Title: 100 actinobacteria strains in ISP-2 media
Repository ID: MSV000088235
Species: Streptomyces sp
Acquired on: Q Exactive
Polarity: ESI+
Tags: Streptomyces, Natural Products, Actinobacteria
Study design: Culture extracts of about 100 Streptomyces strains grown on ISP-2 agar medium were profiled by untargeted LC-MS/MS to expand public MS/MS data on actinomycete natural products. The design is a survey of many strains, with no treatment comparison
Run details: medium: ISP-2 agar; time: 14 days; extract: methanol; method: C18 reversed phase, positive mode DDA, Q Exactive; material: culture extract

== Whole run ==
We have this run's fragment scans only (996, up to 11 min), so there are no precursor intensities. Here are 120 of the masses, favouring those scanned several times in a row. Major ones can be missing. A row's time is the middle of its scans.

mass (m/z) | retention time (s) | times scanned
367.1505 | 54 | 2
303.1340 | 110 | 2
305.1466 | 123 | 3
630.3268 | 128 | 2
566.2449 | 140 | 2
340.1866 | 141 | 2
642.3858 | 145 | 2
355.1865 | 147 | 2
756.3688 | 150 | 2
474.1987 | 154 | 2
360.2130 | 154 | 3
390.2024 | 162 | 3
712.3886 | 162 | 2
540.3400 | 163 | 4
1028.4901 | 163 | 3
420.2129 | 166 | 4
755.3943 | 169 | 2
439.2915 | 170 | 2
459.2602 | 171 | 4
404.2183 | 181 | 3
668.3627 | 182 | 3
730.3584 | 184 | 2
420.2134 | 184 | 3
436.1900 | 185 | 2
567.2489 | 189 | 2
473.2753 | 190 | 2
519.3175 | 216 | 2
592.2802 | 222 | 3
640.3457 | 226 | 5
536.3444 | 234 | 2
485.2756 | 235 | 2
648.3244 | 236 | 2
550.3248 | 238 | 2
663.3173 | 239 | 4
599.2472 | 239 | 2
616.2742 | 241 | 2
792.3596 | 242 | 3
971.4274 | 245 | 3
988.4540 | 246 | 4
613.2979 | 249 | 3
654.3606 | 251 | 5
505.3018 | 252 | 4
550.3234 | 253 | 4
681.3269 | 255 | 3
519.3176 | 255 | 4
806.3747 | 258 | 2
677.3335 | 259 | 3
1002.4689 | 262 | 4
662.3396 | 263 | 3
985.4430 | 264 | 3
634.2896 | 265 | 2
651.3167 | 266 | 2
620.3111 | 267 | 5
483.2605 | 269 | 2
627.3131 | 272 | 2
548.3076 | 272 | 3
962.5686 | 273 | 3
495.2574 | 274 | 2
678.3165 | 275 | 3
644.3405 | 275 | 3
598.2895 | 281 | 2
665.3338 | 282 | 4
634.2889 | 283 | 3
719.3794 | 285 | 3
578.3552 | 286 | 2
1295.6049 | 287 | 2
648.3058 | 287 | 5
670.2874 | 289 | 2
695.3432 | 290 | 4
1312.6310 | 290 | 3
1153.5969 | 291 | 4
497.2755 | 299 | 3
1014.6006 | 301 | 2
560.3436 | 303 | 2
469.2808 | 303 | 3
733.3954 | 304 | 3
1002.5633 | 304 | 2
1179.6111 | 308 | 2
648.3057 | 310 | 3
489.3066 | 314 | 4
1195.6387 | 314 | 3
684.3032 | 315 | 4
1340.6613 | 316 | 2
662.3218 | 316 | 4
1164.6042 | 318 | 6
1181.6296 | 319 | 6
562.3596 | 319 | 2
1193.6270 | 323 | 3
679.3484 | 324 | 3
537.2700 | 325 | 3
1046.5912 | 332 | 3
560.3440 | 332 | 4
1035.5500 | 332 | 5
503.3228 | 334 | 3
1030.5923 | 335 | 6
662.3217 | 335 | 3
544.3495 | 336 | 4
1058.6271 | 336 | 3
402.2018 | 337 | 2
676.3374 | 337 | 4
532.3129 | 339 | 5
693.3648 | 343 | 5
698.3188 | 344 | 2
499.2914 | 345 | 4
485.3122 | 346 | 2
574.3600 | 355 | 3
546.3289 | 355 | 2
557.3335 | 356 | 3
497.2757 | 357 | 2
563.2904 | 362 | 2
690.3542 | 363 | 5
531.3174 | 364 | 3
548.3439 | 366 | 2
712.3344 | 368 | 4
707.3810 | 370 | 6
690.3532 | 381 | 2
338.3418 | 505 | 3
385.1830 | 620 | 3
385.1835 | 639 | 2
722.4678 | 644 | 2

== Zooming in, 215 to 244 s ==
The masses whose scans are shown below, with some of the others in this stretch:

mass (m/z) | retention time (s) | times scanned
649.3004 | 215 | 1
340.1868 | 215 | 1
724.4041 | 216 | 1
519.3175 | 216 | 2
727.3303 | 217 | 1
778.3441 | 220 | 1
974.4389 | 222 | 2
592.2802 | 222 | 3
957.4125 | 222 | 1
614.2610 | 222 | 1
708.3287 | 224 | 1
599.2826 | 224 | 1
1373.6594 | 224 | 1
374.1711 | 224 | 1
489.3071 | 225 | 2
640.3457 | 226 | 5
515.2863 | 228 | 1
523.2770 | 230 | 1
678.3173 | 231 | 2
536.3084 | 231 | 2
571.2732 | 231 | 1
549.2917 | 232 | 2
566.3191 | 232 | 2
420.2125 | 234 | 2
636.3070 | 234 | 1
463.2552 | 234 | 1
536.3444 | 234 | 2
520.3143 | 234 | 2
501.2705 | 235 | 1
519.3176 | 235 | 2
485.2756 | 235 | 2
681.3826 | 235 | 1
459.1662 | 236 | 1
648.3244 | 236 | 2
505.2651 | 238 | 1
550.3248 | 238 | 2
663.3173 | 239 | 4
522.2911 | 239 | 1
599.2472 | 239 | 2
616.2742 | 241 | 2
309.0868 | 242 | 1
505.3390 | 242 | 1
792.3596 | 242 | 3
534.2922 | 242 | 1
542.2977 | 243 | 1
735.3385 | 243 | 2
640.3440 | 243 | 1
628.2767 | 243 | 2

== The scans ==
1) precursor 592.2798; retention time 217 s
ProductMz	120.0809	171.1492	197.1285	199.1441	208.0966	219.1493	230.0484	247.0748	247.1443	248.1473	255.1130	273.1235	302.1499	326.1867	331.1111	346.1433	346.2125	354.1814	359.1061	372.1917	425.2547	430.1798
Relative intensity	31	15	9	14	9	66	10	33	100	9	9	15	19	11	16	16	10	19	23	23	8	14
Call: C28H42N5O7S+; most likely C28H41N5O7S as [M+H]+. No structure assigned. Estimated probability 0.84.
Peaks: 430.1798 = C22H28N3O4S+ | 359.1061 = C18H19N2O4S+ | 346.2125 = C19H28N3O3+ | 346.1433 = C14H24N3O5S+ | 331.1111 = C17H19N2O3S+ | 247.1443 = C14H19N2O2+ | 219.1493 = C13H19N2O+ | 208.0966 = C11H14NO3+ | 199.1441 = C10H19N2O2+ | 197.1285 = C10H17N2O2+ | 171.1492 = C9H19N2O+

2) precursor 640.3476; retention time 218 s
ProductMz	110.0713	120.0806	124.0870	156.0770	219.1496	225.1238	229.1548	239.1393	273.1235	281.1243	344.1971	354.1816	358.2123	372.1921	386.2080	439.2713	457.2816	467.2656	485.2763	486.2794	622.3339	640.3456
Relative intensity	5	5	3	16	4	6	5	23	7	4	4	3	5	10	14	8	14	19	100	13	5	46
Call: C32H46N7O7+; most likely C32H45N7O7 as [M+H]+. No structure assigned. Estimated probability 0.78.
Peaks: 640.3456 = precursor | 622.3339 = C32H44N7O6+ loss of H2O | 485.2763 = C26H37N4O5+ | 467.2656 = C26H35N4O4+ | 457.2816 = C25H37N4O4+ | 358.2123 = C20H28N3O3+ | 344.1971 = C19H26N3O3+ | 273.1235 = C15H17N2O3+ | 239.1393 = C12H19N2O3+ | 229.1548 = C11H21N2O3+ | 225.1238 = C11H17N2O3+ | 219.1496 = C13H19N2O+ | 156.0770 = C6H10N3O2+ | 110.0713 = C5H8N3+

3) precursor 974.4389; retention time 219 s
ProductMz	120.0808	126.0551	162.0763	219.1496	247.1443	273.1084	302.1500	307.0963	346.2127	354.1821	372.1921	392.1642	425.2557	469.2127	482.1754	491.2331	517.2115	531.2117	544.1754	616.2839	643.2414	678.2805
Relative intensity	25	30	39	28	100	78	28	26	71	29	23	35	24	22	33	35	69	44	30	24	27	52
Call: Fragments with one fitting formula: 126.0551 C6H8NO2+. No confident formula. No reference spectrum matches.

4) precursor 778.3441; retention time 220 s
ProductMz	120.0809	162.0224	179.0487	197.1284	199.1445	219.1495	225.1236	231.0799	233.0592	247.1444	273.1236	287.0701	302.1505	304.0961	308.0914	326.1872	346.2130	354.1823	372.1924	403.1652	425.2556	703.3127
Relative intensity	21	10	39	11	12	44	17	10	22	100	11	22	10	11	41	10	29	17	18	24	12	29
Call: Neutral losses: C2H5NO2 to 703.3127. No confident formula. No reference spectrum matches.

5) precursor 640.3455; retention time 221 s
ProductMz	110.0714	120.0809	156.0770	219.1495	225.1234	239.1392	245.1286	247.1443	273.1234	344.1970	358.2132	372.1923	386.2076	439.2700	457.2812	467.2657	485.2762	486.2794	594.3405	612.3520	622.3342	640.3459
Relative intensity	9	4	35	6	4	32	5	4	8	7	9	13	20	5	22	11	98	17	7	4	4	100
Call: C32H46N7O7+; most likely C32H45N7O7 as [M+H]+. No structure assigned. Estimated probability 0.79.
Peaks: 640.3459 = precursor | 622.3342 = C32H44N7O6+ loss of H2O | 612.3520 = C31H46N7O6+ loss of CO | 594.3405 = C31H44N7O5+ loss of CH2O2 | 485.2762 = C26H37N4O5+ | 467.2657 = C26H35N4O4+ | 457.2812 = C25H37N4O4+ | 358.2132 = C20H28N3O3+ | 344.1970 = C19H26N3O3+ | 273.1234 = C15H17N2O3+ | 247.1443 = C14H19N2O2+ | 245.1286 = C14H17N2O2+ | 239.1392 = C12H19N2O3+ | 225.1234 = C11H17N2O3+ | 219.1495 = C13H19N2O+ | 156.0770 = C6H10N3O2+ | 110.0714 = C5H8N3+

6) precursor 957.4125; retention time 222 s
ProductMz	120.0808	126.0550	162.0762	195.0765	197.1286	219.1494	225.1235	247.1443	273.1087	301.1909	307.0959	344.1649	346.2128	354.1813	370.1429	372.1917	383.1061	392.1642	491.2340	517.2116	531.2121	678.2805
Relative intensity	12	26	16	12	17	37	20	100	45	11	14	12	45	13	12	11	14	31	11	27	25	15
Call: Fragments with one fitting formula: 126.0550 C6H8NO2+. No confident formula. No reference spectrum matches.

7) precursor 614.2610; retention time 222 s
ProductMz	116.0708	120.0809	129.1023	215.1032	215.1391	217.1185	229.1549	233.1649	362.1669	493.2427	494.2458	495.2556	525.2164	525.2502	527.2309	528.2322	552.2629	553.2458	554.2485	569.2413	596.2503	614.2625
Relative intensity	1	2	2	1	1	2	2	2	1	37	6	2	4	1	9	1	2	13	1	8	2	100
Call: Elutes with scan 1, and together they fit one molecule, C28H41N5O7S, as [M+H]+ there and [M+Na]+ here. So this ion is probably C28H41N5NaO7S+.
Peaks: 614.2625 = precursor | 596.2503 = C28H39N5NaO6S+ loss of H2O | 569.2413 = C27H38N4NaO6S+ loss of CH3NO | 553.2458 = C27H38N4NaO5S+ loss of CH3NO2 | 552.2629 = C27H39N5NaO4S+ loss of CH2O3 | 495.2556 = C25H36N4NaO5+ | 233.1649 = C14H21N2O+ | 229.1549 = C11H21N2O3+ | 217.1185 = C9H17N2O4+ | 129.1023 = C6H13N2O+ | 116.0708 = C5H10NO2+

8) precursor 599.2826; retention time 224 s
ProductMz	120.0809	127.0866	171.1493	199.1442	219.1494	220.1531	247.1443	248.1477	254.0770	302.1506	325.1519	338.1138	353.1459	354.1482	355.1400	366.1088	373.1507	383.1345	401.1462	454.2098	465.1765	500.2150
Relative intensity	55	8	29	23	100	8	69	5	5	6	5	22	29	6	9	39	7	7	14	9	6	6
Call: Tentative composition C29H39N6O8+. Estimated probability 0.57.
Peaks: 500.2150 = C24H30N5O7+ loss of C5H9NO | 465.1765 = C24H25N4O6+ | 454.2098 = C23H28N5O5+ | 401.1462 = C19H21N4O6+ | 383.1345 = C19H19N4O5+ | 373.1507 = C18H21N4O5+ | 366.1088 = C19H16N3O5+ | 353.1459 = C15H21N4O6+ | 338.1138 = C18H16N3O4+ | 302.1506 = C16H20N3O3+ | 254.0770 = C10H12N3O5+ | 247.1443 = C14H19N2O2+ | 219.1494 = C13H19N2O+ | 199.1442 = C10H19N2O2+ | 171.1493 = C9H19N2O+ | 127.0866 = C6H11N2O+

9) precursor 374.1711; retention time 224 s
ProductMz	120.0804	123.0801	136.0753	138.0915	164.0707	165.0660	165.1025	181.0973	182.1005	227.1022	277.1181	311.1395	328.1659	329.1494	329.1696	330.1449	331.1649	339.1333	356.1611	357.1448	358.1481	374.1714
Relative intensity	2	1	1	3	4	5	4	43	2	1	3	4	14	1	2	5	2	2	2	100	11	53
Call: Composition C19H24N3O5+; not identified further. Estimated probability 0.98.
Peaks: 374.1714 = precursor | 357.1448 = C19H21N2O5+ loss of NH3 | 330.1449 = C17H20N3O4+ loss of C2H4O | 328.1659 = C18H22N3O3+ loss of CH2O2 | 311.1395 = C18H19N2O3+ loss of CH5NO2 | 181.0973 = C9H13N2O2+ | 165.1025 = C9H13N2O+ | 165.0660 = C8H9N2O2+ | 164.0707 = C9H10NO2+

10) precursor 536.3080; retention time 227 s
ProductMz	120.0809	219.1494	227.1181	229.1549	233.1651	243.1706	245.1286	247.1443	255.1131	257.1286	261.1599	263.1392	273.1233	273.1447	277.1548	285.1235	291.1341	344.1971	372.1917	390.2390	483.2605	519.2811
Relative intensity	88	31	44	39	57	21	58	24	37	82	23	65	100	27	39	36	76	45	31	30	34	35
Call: Tentative composition C26H42N5O7+. Estimated probability 0.78.
Peaks: 519.2811 = C26H39N4O7+ loss of NH3 | 483.2605 = C26H35N4O5+ loss of 2 H2O + NH3 | 390.2390 = C21H32N3O4+ | 372.1917 = C20H26N3O4+ | 344.1971 = C19H26N3O3+ | 291.1341 = C15H19N2O4+ | 285.1235 = C16H17N2O3+ | 277.1548 = C15H21N2O3+ | 273.1447 = C12H21N2O5+ | 273.1233 = C15H17N2O3+ | 263.1392 = C14H19N2O3+ | 261.1599 = C15H21N2O2+ | 257.1286 = C15H17N2O2+ | 255.1131 = C15H15N2O2+ | 247.1443 = C14H19N2O2+ | 245.1286 = C14H17N2O2+ | 243.1706 = C12H23N2O3+ | 233.1651 = C14H21N2O+ | 229.1549 = C11H21N2O3+ | 227.1181 = C14H15N2O+ | 219.1494 = C13H19N2O+

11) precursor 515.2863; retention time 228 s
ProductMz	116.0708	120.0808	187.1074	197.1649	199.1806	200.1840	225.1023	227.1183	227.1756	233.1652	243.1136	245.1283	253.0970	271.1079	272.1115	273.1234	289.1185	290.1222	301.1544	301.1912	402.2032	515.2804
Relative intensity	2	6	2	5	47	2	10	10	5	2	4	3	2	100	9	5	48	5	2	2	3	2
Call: Tentative composition C27H39N4O6+. This ion alone may not settle the call. Estimated probability 0.62.
Peaks: 515.2804 = precursor | 289.1185 = C15H17N2O4+ | 273.1234 = C15H17N2O3+ | 271.1079 = C15H15N2O3+ | 243.1136 = C14H15N2O2+ | 227.1756 = C12H23N2O2+ | 227.1183 = C14H15N2O+ | 225.1023 = C14H13N2O+ | 199.1806 = C11H23N2O+ | 197.1649 = C11H21N2O+

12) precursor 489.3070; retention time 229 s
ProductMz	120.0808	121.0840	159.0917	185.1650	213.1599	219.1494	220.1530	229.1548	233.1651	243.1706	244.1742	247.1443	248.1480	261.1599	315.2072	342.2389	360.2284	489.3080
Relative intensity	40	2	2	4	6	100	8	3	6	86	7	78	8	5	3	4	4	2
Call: Tentative composition C26H41N4O5+. Estimated probability 0.88.
Peaks: 489.3080 = precursor | 360.2284 = C20H30N3O3+ | 342.2389 = C17H32N3O4+ | 261.1599 = C15H21N2O2+ | 247.1443 = C14H19N2O2+ | 243.1706 = C12H23N2O3+ | 233.1651 = C14H21N2O+ | 219.1494 = C13H19N2O+ | 213.1599 = C11H21N2O2+ | 185.1650 = C10H21N2O+

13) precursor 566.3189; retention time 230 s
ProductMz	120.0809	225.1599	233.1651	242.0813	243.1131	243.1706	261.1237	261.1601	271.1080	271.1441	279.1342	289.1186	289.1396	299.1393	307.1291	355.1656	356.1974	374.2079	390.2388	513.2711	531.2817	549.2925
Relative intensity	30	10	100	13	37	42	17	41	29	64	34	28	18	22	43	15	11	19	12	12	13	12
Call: C27H44N5O8+; most likely C27H40N4O8 as [M+NH4]+. No structure assigned. Estimated probability 0.99.
Peaks: 549.2925 = C27H41N4O8+ loss of NH3 | 531.2817 = C27H39N4O7+ loss of H2O + NH3 | 513.2711 = C27H37N4O6+ loss of 2 H2O + NH3 | 390.2388 = C21H32N3O4+ | 374.2079 = C20H28N3O4+ | 356.1974 = C20H26N3O3+ | 307.1291 = C15H19N2O5+ | 299.1393 = C17H19N2O3+ | 289.1396 = C12H21N2O6+ | 289.1186 = C15H17N2O4+ | 279.1342 = C14H19N2O4+ | 271.1441 = C16H19N2O2+ | 271.1080 = C15H15N2O3+ | 261.1601 = C15H21N2O2+ | 261.1237 = C14H17N2O3+ | 243.1706 = C12H23N2O3+ | 243.1131 = C14H15N2O2+ | 242.0813 = C14H12NO3+ | 233.1651 = C14H21N2O+ | 225.1599 = C12H21N2O2+

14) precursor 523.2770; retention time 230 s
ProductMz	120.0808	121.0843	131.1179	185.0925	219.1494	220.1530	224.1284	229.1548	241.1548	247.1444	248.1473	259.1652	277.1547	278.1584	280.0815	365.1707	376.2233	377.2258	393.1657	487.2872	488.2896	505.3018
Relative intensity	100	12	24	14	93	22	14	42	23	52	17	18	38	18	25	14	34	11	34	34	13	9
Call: C25H39N4O8+; most likely C25H38N4O8 as [M+H]+. No structure assigned. Estimated probability 0.82.
Peaks: 393.1657 = C19H25N2O7+ | 376.2233 = C20H30N3O4+ | 365.1707 = C18H25N2O6+ | 280.0815 = C13H14NO6+ | 277.1547 = C15H21N2O3+ | 259.1652 = C12H23N2O4+ | 247.1444 = C14H19N2O2+ | 241.1548 = C12H21N2O3+ | 229.1548 = C11H21N2O3+ | 224.1284 = C12H18NO3+ | 219.1494 = C13H19N2O+ | 185.0925 = C8H13N2O3+ | 131.1179 = C6H15N2O+

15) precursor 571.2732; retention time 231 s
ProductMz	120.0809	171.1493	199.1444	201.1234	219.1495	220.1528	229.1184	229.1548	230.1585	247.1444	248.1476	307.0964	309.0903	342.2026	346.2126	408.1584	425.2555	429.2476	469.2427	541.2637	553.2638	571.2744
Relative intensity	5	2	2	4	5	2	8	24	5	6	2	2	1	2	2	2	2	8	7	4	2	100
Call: Appears at about the same time as scan 13, and together they fit one molecule, C27H40N4O8, as [M+NH4]+ there and [M+Na]+ here. That would make the ion C27H40N4NaO8+.
Peaks: 571.2744 = precursor | 553.2638 = C27H38N4NaO7+ loss of H2O | 541.2637 = C26H38N4NaO7+ loss of CH2O | 229.1548 = C11H21N2O3+ | 229.1184 = C10H17N2O4+ | 219.1495 = C13H19N2O+ | 201.1234 = C9H17N2O3+ | 199.1444 = C10H19N2O2+ | 171.1493 = C9H19N2O+

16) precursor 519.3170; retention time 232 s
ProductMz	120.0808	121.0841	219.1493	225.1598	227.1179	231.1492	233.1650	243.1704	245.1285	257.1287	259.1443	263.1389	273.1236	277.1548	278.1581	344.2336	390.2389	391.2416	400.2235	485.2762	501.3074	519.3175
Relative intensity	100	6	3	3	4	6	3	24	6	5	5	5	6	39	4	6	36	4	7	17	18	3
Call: C27H43N4O6+; most likely C27H42N4O6 as [M+H]+. No structure assigned. Estimated probability 0.99. Class: Carboxylic acids and derivatives.
Peaks: 519.3175 = precursor | 501.3074 = C27H41N4O5+ loss of H2O | 485.2762 = C26H37N4O5+ | 400.2235 = C22H30N3O4+ | 390.2389 = C21H32N3O4+ | 344.2336 = C20H30N3O2+ | 277.1548 = C15H21N2O3+ | 273.1236 = C15H17N2O3+ | 263.1389 = C14H19N2O3+ | 259.1443 = C15H19N2O2+ | 257.1287 = C15H17N2O2+ | 245.1285 = C14H17N2O2+ | 243.1704 = C12H23N2O3+ | 231.1492 = C14H19N2O+

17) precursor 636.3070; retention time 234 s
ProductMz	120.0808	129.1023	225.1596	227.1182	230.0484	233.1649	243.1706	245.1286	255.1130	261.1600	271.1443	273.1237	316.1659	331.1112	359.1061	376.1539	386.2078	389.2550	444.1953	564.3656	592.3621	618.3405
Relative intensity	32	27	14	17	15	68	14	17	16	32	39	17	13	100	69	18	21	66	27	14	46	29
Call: Fragments with one fitting formula: 129.1023 C6H13N2O+. Candidate ion formulas, none certain: C38H42N3O6+ 0.12. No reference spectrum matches.

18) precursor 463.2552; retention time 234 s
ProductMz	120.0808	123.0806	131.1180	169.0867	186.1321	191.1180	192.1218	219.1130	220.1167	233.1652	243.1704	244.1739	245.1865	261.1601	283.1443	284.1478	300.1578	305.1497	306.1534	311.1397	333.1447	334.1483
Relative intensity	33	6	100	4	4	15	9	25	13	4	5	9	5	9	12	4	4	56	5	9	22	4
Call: Fragments with one fitting formula: 131.1180 C6H15N2O+, 123.0806 C8H11O+. Candidate ion formulas, none certain: C23H35N4O6+ 0.10. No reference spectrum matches.

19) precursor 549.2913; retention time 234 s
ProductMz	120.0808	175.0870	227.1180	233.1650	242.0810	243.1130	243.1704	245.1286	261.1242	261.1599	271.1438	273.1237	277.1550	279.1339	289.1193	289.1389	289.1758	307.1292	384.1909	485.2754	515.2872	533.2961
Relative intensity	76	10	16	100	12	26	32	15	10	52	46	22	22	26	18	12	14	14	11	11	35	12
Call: Appears at about the same time as scan 13, and the two masses fit one molecule, C27H40N4O8, as [M+NH4]+ there and [M+H]+ here. So this ion is probably C27H41N4O8+.
Peaks: 485.2754 = C26H37N4O5+ loss of CH2O2 + H2O | 384.1909 = C21H26N3O4+ | 307.1292 = C15H19N2O5+ | 289.1758 = C13H25N2O5+ | 289.1389 = C12H21N2O6+ | 289.1193 = C15H17N2O4+ | 279.1339 = C14H19N2O4+ | 277.1550 = C15H21N2O3+ | 273.1237 = C15H17N2O3+ | 271.1438 = C16H19N2O2+ | 261.1599 = C15H21N2O2+ | 261.1242 = C14H17N2O3+ | 245.1286 = C14H17N2O2+ | 243.1704 = C12H23N2O3+ | 243.1130 = C14H15N2O2+ | 242.0810 = C14H12NO3+ | 233.1650 = C14H21N2O+ | 227.1180 = C14H15N2O+ | 175.0870 = C10H11N2O+

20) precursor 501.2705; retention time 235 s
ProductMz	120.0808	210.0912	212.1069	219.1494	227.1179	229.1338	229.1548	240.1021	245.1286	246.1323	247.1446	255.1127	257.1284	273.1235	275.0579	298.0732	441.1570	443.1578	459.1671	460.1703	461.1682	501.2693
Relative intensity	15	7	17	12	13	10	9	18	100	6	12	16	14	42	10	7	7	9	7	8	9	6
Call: Tentative composition C26H37N4O6+. This ion alone may not settle the call. Estimated probability 0.59.
Peaks: 501.2693 = precursor | 273.1235 = C15H17N2O3+ | 257.1284 = C15H17N2O2+ | 255.1127 = C15H15N2O2+ | 247.1446 = C14H19N2O2+ | 245.1286 = C14H17N2O2+ | 240.1021 = C15H14NO2+ | 229.1548 = C11H21N2O3+ | 229.1338 = C14H17N2O+ | 227.1179 = C14H15N2O+ | 219.1494 = C13H19N2O+ | 212.1069 = C14H14NO+ | 210.0912 = C14H12NO+

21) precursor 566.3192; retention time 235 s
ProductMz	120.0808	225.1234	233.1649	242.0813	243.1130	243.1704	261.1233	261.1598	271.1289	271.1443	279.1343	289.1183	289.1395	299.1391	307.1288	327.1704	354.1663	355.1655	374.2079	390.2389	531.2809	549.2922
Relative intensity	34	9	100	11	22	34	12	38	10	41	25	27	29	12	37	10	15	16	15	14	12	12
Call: C27H44N5O8+; most likely C27H40N4O8 as [M+NH4]+. No structure assigned. Estimated probability 0.99.
Peaks: 549.2922 = C27H41N4O8+ loss of NH3 | 531.2809 = C27H39N4O7+ loss of H2O + NH3 | 390.2389 = C21H32N3O4+ | 374.2079 = C20H28N3O4+ | 354.1663 = C16H24N3O6+ | 327.1704 = C19H23N2O3+ | 307.1288 = C15H19N2O5+ | 299.1391 = C17H19N2O3+ | 289.1395 = C12H21N2O6+ | 289.1183 = C15H17N2O4+ | 279.1343 = C14H19N2O4+ | 271.1443 = C16H19N2O2+ | 271.1289 = C12H19N2O5+ | 261.1598 = C15H21N2O2+ | 261.1233 = C14H17N2O3+ | 243.1704 = C12H23N2O3+ | 243.1130 = C14H15N2O2+ | 242.0813 = C14H12NO3+ | 233.1649 = C14H21N2O+ | 225.1234 = C11H17N2O3+

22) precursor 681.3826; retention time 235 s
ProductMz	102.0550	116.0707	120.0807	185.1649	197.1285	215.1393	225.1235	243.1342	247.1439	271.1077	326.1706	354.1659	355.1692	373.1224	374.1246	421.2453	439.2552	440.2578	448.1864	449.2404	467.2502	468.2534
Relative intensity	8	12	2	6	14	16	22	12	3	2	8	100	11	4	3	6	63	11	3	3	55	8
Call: C32H53N6O10+; most likely C32H52N6O10 as [M+H]+. No structure assigned. Estimated probability 0.72.
Peaks: 467.2502 = C22H35N4O7+ | 354.1659 = C16H24N3O6+ | 326.1706 = C15H24N3O5+ | 225.1235 = C11H17N2O3+ | 215.1393 = C10H19N2O3+ | 197.1285 = C10H17N2O2+ | 185.1649 = C10H21N2O+ | 116.0707 = C5H10NO2+ | 102.0550 = C4H8NO2+

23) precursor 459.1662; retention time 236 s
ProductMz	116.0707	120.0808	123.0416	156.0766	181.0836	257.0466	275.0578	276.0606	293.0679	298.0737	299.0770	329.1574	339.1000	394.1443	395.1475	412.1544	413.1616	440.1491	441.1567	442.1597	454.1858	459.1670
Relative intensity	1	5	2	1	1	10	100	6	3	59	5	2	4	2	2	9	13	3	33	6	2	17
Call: Neutral losses: H2O to 441.1567, CH2O2 to 413.1616. Candidate ion formulas, none certain: C25H23N4O5+ 0.56. The first would be C25H22N4O5 as [M+H]+. Assuming C25H23N4O5+: peaks explained: 441.1567 C25H21N4O4+, 413.1616 C24H21N4O3+. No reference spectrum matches.

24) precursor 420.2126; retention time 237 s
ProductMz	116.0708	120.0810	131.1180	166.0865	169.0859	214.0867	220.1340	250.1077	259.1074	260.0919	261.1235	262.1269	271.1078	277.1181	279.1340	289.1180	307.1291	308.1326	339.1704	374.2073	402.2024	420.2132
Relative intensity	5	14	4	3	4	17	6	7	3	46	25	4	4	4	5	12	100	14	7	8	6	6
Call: Tentative composition C21H30N3O6+. Estimated probability 0.89.
Peaks: 420.2132 = precursor | 402.2024 = C21H28N3O5+ loss of H2O | 374.2073 = C20H28N3O4+ loss of CH2O2 | 339.1704 = C20H23N2O3+ | 307.1291 = C15H19N2O5+ | 289.1180 = C15H17N2O4+ | 279.1340 = C14H19N2O4+ | 261.1235 = C14H17N2O3+ | 260.0919 = C14H14NO4+ | 250.1077 = C13H16NO4+ | 220.1340 = C13H18NO2+ | 214.0867 = C13H12NO2+ | 116.0708 = C5H10NO2+

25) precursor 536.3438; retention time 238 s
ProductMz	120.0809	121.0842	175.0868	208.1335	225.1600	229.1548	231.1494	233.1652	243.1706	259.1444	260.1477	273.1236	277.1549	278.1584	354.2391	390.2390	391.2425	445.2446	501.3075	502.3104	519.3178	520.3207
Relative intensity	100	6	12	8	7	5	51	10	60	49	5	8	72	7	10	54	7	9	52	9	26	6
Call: Elutes with scan 16, and together they fit one molecule, C27H42N4O6, as [M+H]+ there and [M+NH4]+ here. The ion is then C27H46N5O6+.
Peaks: 519.3178 = C27H43N4O6+ loss of NH3 | 501.3075 = C27H41N4O5+ loss of H2O + NH3 | 390.2390 = C21H32N3O4+ | 354.2391 = C18H32N3O4+ | 277.1549 = C15H21N2O3+ | 273.1236 = C15H17N2O3+ | 259.1444 = C15H19N2O2+ | 243.1706 = C12H23N2O3+ | 233.1652 = C14H21N2O+ | 231.1494 = C14H19N2O+ | 229.1548 = C11H21N2O3+ | 225.1600 = C12H21N2O2+ | 208.1335 = C12H18NO2+ | 175.0868 = C10H11N2O+

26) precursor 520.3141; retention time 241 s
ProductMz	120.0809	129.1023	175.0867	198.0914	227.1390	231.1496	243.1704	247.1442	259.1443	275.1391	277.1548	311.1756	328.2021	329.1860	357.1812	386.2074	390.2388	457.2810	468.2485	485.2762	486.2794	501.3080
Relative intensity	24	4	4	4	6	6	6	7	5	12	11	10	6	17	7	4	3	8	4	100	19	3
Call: Neutral losses: H2O + NH3 to 485.2762. No confident formula. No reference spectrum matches.

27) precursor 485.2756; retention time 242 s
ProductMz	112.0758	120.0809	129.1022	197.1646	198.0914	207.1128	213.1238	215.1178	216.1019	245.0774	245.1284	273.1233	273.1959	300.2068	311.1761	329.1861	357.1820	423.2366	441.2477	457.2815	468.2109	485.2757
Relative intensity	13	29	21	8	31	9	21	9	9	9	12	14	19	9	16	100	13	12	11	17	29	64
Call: Composition C26H37N4O5+; not identified further. Estimated probability 0.99.
Peaks: 485.2757 = precursor | 457.2815 = C25H37N4O4+ loss of CO | 441.2477 = C24H33N4O4+ loss of C2H4O | 357.1820 = C20H25N2O4+ | 329.1861 = C19H25N2O3+ | 311.1761 = C19H23N2O2+ | 300.2068 = C18H26N3O+ | 273.1959 = C17H25N2O+ | 273.1233 = C15H17N2O3+ | 245.1284 = C14H17N2O2+ | 216.1019 = C13H14NO2+ | 215.1178 = C13H15N2O+ | 213.1238 = C10H17N2O3+ | 207.1128 = C11H15N2O2+ | 198.0914 = C13H12NO+ | 197.1646 = C11H21N2O+ | 129.1022 = C6H13N2O+ | 112.0758 = C6H10NO+

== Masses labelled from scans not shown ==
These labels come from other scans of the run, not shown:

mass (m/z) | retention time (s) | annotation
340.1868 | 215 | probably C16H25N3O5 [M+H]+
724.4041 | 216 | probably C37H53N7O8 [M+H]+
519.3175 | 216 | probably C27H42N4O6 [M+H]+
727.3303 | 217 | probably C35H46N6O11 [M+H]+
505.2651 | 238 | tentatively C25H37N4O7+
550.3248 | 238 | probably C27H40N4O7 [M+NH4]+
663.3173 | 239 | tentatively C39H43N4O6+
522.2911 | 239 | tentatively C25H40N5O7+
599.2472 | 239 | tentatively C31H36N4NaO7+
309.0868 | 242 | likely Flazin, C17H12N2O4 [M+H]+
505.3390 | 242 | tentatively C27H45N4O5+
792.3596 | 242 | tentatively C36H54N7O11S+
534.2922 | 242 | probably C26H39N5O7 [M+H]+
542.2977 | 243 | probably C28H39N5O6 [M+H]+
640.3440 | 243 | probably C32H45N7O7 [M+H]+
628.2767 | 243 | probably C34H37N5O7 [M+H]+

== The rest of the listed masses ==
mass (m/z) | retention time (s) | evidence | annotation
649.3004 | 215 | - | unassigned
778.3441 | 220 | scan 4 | unassigned
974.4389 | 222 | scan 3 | unassigned
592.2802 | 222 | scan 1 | probably C28H41N5O7S [M+H]+
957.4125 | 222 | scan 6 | unassigned
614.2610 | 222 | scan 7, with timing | probably [M+Na]+ of the molecule that gives 592.2802 (C28H41N5O7S)
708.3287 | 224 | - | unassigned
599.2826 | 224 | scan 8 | tentatively C29H39N6O8+
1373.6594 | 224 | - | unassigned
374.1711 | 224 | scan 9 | C19H24N3O5+
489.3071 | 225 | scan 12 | tentatively C26H41N4O5+
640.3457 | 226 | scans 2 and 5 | probably C32H45N7O7 [M+H]+
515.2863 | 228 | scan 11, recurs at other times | tentatively C27H39N4O6+ (perhaps background, or a peak's tail)
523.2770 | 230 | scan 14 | probably C25H38N4O8 [M+H]+
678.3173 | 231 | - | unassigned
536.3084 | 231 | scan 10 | tentatively C26H42N5O7+
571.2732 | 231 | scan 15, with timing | probably [M+Na]+ of the molecule that gives 549.2917 (C27H40N4O8)
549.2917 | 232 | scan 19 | probably C27H40N4O8 [M+H]+
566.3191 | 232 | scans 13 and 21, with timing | probably [M+NH4]+ of the molecule that gives 549.2917 (C27H40N4O8)
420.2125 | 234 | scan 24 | tentatively C21H30N3O6+
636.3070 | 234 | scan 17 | unassigned
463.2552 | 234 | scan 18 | unassigned
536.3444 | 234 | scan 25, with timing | probably [M+NH4]+ of the molecule that gives 519.3176 (C27H42N4O6)
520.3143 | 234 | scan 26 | unassigned
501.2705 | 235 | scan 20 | tentatively C26H37N4O6+
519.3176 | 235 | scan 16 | probably C27H42N4O6 [M+H]+
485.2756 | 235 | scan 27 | C26H37N4O5+
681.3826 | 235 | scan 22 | probably C32H52N6O10 [M+H]+
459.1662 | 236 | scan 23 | unassigned
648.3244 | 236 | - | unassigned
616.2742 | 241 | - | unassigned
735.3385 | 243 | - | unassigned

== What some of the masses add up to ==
- At 222 s, 2 masses probably come from one molecule, C28H41N5O7S: 592.2802 [M+H]+ and 614.2610 [M+Na]+.
- At 232 s, 3 masses probably come from one molecule, C27H40N4O8: 549.2917 [M+H]+, 571.2732 [M+Na]+ and 566.3191 [M+NH4]+.
- At 235 s, 2 masses probably come from one molecule, C27H42N4O6: 519.3176 [M+H]+ and 536.3444 [M+NH4]+.